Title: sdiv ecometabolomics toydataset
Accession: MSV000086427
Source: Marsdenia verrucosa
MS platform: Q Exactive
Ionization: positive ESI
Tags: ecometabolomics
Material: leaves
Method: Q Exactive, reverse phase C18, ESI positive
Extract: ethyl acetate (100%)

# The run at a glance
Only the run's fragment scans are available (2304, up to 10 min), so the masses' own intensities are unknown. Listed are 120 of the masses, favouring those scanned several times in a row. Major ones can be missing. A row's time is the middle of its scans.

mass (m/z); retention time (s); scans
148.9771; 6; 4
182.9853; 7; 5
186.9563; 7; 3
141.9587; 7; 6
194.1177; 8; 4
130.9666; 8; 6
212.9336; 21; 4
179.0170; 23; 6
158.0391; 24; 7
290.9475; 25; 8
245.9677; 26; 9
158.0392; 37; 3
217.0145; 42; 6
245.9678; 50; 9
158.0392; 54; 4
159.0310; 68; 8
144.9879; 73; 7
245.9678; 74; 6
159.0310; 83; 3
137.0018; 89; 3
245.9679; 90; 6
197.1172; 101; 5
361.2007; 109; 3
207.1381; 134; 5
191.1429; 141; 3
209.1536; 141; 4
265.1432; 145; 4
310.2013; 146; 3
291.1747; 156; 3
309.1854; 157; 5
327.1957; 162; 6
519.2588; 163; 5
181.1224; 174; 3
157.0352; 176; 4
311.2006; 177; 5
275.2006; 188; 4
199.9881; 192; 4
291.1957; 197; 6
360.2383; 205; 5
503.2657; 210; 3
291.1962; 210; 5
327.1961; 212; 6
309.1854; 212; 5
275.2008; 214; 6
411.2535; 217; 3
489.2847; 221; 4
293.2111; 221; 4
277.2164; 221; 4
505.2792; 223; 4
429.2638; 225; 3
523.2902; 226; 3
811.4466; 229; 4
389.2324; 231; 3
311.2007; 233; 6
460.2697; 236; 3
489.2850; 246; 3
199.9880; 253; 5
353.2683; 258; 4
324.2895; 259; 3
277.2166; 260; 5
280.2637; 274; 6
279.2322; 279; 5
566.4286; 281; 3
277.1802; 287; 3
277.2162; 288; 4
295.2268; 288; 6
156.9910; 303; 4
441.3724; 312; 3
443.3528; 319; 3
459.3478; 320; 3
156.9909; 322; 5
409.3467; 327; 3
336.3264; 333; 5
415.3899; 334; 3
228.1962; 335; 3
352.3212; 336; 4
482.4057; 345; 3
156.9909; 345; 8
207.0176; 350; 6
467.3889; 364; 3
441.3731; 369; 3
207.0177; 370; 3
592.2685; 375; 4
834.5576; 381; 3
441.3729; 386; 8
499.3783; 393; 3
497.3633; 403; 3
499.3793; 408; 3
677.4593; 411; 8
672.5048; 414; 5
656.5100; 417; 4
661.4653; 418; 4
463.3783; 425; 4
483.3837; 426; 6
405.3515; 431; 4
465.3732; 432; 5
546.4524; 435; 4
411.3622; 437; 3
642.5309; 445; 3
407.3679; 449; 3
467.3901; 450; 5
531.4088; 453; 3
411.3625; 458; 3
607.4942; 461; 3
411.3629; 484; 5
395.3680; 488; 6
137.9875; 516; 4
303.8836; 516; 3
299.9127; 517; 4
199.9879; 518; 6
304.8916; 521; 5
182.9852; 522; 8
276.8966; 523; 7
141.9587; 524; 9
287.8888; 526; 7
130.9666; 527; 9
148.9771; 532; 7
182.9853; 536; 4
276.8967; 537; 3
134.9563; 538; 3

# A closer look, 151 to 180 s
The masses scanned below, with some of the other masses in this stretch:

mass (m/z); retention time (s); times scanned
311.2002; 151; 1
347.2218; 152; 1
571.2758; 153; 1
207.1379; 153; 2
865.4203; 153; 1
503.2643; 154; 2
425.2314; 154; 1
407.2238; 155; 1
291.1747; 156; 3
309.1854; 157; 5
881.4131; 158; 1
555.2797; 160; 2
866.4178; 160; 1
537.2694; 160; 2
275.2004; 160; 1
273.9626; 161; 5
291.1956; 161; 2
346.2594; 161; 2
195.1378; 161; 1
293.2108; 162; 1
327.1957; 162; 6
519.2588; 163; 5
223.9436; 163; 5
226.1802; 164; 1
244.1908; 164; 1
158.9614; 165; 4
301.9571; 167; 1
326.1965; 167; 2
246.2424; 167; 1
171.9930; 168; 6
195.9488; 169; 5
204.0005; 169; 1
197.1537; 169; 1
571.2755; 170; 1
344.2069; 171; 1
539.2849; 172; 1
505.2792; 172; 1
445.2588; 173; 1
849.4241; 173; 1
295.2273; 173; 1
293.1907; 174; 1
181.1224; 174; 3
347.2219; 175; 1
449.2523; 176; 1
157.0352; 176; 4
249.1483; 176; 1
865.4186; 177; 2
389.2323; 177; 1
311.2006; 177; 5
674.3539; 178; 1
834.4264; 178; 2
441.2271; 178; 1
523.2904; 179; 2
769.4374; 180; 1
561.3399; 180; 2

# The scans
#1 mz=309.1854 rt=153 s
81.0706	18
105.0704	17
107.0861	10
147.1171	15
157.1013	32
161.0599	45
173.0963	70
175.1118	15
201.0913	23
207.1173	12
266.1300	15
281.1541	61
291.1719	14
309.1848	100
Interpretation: Ion formula C21H25O2+; adduct and structure open. (p = 1.00)

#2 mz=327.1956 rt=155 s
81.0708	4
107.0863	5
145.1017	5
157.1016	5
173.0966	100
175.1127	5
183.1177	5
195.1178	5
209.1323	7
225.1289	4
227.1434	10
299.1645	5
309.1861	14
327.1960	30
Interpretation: Ion formula C21H27O3+; adduct and structure open. (p = 1.00)

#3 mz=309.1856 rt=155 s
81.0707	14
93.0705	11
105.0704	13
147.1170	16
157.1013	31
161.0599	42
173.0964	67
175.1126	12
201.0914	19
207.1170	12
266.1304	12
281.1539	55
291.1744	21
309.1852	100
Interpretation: Ion formula C21H25O2+; adduct and structure open. (p = 1.00)

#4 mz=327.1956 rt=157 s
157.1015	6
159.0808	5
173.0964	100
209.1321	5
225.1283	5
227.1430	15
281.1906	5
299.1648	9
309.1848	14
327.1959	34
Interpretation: Assigned product ions: 309.1848 C21H25O2+, 227.1430 C16H19O+, 173.0964 C12H13O+. Ion formula C21H27O3+; adduct and structure open. (p = 1.00)

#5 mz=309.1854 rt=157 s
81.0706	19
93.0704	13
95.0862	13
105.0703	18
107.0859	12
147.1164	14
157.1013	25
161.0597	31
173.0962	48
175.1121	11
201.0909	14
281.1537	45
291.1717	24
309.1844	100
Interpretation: Ion formula C21H25O2+; adduct and structure open. (p = 1.00)

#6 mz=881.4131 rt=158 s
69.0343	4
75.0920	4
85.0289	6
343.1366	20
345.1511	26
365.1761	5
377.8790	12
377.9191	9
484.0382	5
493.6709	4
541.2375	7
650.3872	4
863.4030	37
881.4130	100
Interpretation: Losses from the precursor: H2O to 863.4030. Fragments with one fitting formula: 85.0289 C4H5O2+, 75.0920 C3H11N2+, 69.0343 C4H5O+. Formula: undetermined. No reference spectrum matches.

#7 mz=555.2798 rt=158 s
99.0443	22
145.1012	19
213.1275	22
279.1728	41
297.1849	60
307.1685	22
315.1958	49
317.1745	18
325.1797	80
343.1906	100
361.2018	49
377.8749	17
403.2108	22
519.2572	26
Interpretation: Ion formula C28H43O11+; adduct and structure open. (p = 0.98)

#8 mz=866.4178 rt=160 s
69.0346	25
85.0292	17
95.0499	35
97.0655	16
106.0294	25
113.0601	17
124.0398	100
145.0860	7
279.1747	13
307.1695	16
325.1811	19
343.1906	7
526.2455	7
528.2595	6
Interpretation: Tentative composition C43H64NO17+. (p = 0.53)

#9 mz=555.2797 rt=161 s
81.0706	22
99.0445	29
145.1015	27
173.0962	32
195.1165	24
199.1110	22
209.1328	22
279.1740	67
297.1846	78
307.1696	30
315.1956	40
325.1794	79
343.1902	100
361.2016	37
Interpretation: Ion formula C28H43O11+; adduct and structure open. (p = 0.98)

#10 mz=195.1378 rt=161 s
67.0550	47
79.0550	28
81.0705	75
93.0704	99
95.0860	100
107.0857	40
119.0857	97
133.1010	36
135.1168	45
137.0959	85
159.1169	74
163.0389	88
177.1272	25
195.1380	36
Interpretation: Assigned product ions: 95.0860 C7H11+, 93.0704 C7H9+. Ion formula C12H19O2+; adduct and structure open. (p = 1.00)

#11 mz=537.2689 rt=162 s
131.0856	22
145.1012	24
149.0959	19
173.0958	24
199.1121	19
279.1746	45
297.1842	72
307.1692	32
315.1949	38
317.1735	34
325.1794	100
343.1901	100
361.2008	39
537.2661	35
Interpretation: C28H41O10+; most likely C28H40O10 as [M+H]+. No structure assigned. (p = 0.72)

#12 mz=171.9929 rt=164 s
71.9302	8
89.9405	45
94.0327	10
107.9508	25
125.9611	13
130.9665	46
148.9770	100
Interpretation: Reads as inorganic or metal-containing ion. (p = 0.80)

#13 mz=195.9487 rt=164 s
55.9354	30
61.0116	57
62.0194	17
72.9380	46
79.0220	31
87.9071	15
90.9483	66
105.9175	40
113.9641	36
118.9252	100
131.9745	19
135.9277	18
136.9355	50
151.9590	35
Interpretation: Reads as inorganic or metal-containing ion. (p = 0.80)

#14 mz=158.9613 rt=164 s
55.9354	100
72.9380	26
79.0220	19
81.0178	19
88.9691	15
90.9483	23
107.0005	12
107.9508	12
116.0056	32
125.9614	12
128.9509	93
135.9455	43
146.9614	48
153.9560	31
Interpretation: Reads as salt cluster ion. (p = 0.80)

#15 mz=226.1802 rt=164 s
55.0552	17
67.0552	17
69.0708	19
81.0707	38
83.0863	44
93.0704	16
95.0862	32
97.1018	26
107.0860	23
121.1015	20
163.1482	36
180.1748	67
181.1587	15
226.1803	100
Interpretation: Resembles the [M+H-H2O]+ spectrum of FA 13:1;O2 (m/z 227.1642); the precursor differs by +HN -O. Ion formula C13H24NO2+. Reads as O replaced by NH (such as acid to amide). The link is tentative.

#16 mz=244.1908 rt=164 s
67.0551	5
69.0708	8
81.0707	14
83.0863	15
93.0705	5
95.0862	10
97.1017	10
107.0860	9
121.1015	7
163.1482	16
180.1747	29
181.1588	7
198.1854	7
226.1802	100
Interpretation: Assigned product ions: 226.1802 C13H24NO2+, 180.1747 C12H22N+. C13H26NO3+; most likely C13H25NO3 as [M+H]+. No structure assigned. (p = 0.99). Class: Fatty Acyls.
Chance of each structure for C13H25NO3 [M+H]+: 13-amino-13-oxotridecanoic acid, NC(=O)CCCCCCCCCCCC(=O)O (in silico) 0.21; other 0.79

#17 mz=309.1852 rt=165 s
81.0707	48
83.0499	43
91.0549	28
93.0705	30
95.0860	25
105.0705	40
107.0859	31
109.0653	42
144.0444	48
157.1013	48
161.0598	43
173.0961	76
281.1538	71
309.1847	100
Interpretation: Assigned ions: 281.1538 C19H21O2+, 173.0961 C12H13O+. Ion formula C21H25O2+; adduct and structure open. (p = 1.00)

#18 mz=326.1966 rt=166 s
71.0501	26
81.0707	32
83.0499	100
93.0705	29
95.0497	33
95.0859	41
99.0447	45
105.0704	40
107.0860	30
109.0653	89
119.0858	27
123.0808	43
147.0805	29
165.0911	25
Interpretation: Ion formula C17H28NO5+; adduct and structure open. (p = 0.99)

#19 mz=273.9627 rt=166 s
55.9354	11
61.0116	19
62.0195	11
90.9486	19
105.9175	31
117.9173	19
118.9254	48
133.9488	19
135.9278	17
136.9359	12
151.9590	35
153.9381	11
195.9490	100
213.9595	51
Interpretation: Reads as inorganic or metal-containing ion. (p = 0.80)

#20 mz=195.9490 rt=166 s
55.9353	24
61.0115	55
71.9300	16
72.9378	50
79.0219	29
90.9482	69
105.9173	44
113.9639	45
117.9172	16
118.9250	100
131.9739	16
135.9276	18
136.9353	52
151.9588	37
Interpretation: Reads as inorganic or metal-containing ion. (p = 0.80)

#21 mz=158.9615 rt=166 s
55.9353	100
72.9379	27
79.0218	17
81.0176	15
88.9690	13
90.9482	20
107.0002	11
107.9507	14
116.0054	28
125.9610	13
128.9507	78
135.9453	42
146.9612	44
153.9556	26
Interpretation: Reads as salt cluster ion. (p = 0.80)

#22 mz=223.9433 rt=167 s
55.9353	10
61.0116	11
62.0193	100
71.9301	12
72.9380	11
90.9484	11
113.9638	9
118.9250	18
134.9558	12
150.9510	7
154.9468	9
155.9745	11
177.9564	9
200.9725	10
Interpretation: Reads as inorganic or metal-containing ion. (p = 0.80)

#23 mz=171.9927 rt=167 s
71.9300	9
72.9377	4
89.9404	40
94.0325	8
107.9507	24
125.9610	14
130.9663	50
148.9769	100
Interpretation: Reads as inorganic or metal-containing ion. (p = 0.80)

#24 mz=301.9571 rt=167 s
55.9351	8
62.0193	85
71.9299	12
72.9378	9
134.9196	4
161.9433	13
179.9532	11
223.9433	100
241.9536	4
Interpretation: Reads as inorganic or metal-containing ion. (p = 0.80)

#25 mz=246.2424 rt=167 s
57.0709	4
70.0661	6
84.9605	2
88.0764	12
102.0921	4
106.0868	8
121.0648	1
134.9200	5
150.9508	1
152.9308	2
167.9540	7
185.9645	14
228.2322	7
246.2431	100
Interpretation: Losses from the precursor: H2O to 228.2322. C14H32NO2+; most likely C14H31NO2 as [M+H]+. No structure assigned. (p = 0.91).
Chance of each structure: 2-[decyl(2-hydroxyethyl)amino]ethanol, CCCCCCCCCCN(CCO)CCO as [M+H]+ 0.29; Myristic acid, CCCCCCCCCCCCCC(=O)O as [M+NH4]+ 0.27; other 0.44

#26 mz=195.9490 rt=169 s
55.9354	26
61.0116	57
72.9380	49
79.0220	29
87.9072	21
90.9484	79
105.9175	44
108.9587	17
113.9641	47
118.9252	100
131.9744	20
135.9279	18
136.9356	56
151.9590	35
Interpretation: Reads as inorganic or metal-containing ion. (p = 0.80)

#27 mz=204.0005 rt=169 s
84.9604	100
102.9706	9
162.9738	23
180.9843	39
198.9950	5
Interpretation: Reads as inorganic or metal-containing ion. (p = 0.80)

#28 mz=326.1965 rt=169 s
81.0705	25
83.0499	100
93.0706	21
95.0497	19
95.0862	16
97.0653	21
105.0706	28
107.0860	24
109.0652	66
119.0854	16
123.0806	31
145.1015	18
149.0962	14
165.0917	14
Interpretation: Fragments: 123.0806 C8H11O+, 109.0652 C7H9O+, 83.0499 C5H7O+. C17H28NO5+; most likely C17H24O5 as [M+NH4]+. No structure assigned. (p = 0.82)

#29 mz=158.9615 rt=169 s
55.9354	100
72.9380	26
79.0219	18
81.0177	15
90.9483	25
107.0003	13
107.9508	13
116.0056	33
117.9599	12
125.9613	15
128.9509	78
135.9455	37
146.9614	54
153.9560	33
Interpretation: Reads as salt cluster ion. (p = 0.80)

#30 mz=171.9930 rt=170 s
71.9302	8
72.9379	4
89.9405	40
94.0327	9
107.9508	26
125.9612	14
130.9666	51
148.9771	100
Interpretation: Reads as inorganic or metal-containing ion. (p = 0.80)

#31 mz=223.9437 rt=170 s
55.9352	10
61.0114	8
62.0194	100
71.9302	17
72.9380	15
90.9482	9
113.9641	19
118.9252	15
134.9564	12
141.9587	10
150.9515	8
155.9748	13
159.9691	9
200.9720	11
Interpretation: Reads as inorganic or metal-containing ion. (p = 0.80)

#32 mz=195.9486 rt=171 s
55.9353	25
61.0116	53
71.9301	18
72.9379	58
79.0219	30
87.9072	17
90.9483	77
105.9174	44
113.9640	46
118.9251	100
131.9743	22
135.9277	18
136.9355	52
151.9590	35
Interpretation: Reads as inorganic or metal-containing ion. (p = 0.80)

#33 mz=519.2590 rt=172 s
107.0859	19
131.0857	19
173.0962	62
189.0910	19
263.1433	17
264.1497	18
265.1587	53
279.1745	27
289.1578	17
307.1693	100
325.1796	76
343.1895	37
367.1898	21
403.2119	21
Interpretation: Tentative composition C28H39O9+. (p = 0.89).
Chance of each structure for C28H38O9 [M+H]+: CCC(C)OC(=O)OCC(=O)C1(OC(=O)OC)CCC2C3CCC4=CC(=O)C=CC4(C)C3C(O)CC21C 0.04; COC(=O)OCC(=O)C1(OC(=O)OCC(C)C)CCC2C3CCC4=CC(=O)C=CC4(C)C3C(O)CC21C 0.04; COC(=O)OC1(C(=O)COC(=O)OCC(C)C)CCC2C3CCC4=CC(=O)C=CC4(C)C3C(O)CC21C 0.03; other 0.89

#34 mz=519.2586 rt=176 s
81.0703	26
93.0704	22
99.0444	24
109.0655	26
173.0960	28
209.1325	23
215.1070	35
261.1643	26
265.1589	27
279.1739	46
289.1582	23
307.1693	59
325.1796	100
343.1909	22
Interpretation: Ion formula C28H39O9+; adduct and structure open. (p = 0.93)

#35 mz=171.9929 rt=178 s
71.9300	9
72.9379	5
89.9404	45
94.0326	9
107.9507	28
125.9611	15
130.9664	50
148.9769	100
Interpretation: Reads as inorganic or metal-containing ion. (p = 0.80)

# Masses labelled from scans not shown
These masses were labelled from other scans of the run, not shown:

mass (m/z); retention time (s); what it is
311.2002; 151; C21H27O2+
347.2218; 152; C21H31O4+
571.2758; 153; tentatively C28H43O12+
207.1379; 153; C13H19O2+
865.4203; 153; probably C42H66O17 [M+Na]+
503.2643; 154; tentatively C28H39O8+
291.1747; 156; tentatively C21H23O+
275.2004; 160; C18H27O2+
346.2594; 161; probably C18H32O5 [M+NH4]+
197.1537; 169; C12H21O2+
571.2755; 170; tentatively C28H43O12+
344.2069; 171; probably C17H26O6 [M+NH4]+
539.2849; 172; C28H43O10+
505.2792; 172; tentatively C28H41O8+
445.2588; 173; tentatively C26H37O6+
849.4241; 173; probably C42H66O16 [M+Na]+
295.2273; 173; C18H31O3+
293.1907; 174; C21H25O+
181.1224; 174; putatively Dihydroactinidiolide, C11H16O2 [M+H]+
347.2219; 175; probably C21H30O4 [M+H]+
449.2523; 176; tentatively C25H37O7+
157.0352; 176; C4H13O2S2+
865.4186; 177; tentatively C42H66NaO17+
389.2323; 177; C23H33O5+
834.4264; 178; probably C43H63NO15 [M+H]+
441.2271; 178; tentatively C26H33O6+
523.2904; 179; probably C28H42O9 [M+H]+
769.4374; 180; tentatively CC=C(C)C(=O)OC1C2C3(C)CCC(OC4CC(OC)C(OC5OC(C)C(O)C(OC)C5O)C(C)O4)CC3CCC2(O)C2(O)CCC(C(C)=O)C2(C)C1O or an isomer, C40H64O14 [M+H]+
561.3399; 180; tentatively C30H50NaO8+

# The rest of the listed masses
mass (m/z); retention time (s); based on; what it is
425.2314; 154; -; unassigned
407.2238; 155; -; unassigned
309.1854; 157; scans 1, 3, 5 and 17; C21H25O2+
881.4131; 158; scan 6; unassigned
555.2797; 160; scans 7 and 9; C28H43O11+
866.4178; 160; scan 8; tentatively C43H64NO17+
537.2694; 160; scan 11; probably C28H40O10 [M+H]+
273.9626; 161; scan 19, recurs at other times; probably an inorganic or metal-containing ion (perhaps background, or a peak's tail)
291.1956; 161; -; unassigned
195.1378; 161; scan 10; C12H19O2+
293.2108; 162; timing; probably [M+H-2H2O]+ of the molecule that gives 346.2594 (C18H32O5)
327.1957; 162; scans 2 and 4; C21H27O3+
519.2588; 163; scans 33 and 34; tentatively C28H39O9+
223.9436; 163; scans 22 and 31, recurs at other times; probably an inorganic or metal-containing ion (perhaps background, or a peak's tail)
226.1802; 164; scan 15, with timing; probably [M+H-H2O]+ of the molecule that gives 244.1908 (C13H25NO3)
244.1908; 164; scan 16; probably C13H25NO3 [M+H]+
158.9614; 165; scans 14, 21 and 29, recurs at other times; probably a salt cluster ion (perhaps background, or a peak's tail)
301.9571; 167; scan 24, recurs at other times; probably an inorganic or metal-containing ion (perhaps background, or a peak's tail)
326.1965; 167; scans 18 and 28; probably C17H24O5 [M+NH4]+
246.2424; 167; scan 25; probably C14H31NO2 [M+H]+
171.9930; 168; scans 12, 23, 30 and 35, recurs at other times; probably an inorganic or metal-containing ion (perhaps background, or a peak's tail)
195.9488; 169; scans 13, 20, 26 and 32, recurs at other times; probably an inorganic or metal-containing ion (perhaps background, or a peak's tail)
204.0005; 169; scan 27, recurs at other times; probably an inorganic or metal-containing ion (perhaps background, or a peak's tail)
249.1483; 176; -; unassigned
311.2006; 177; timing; probably [M+H-2H2O]+ of the molecule that gives 347.2219 (C21H30O4)
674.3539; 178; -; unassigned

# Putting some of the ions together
- At 161 s, 2 masses probably come from one molecule, C18H32O5: 346.2594 [M+NH4]+ and 293.2108 [M+H-2H2O]+.
- At 164 s, 2 masses probably come from one molecule, C13H25NO3: 244.1908 [M+H]+ and 226.1802 [M+H-H2O]+.
- At 175 s, 2 masses probably come from one molecule, C21H30O4: 347.2219 [M+H]+ and 311.2006 [M+H-2H2O]+.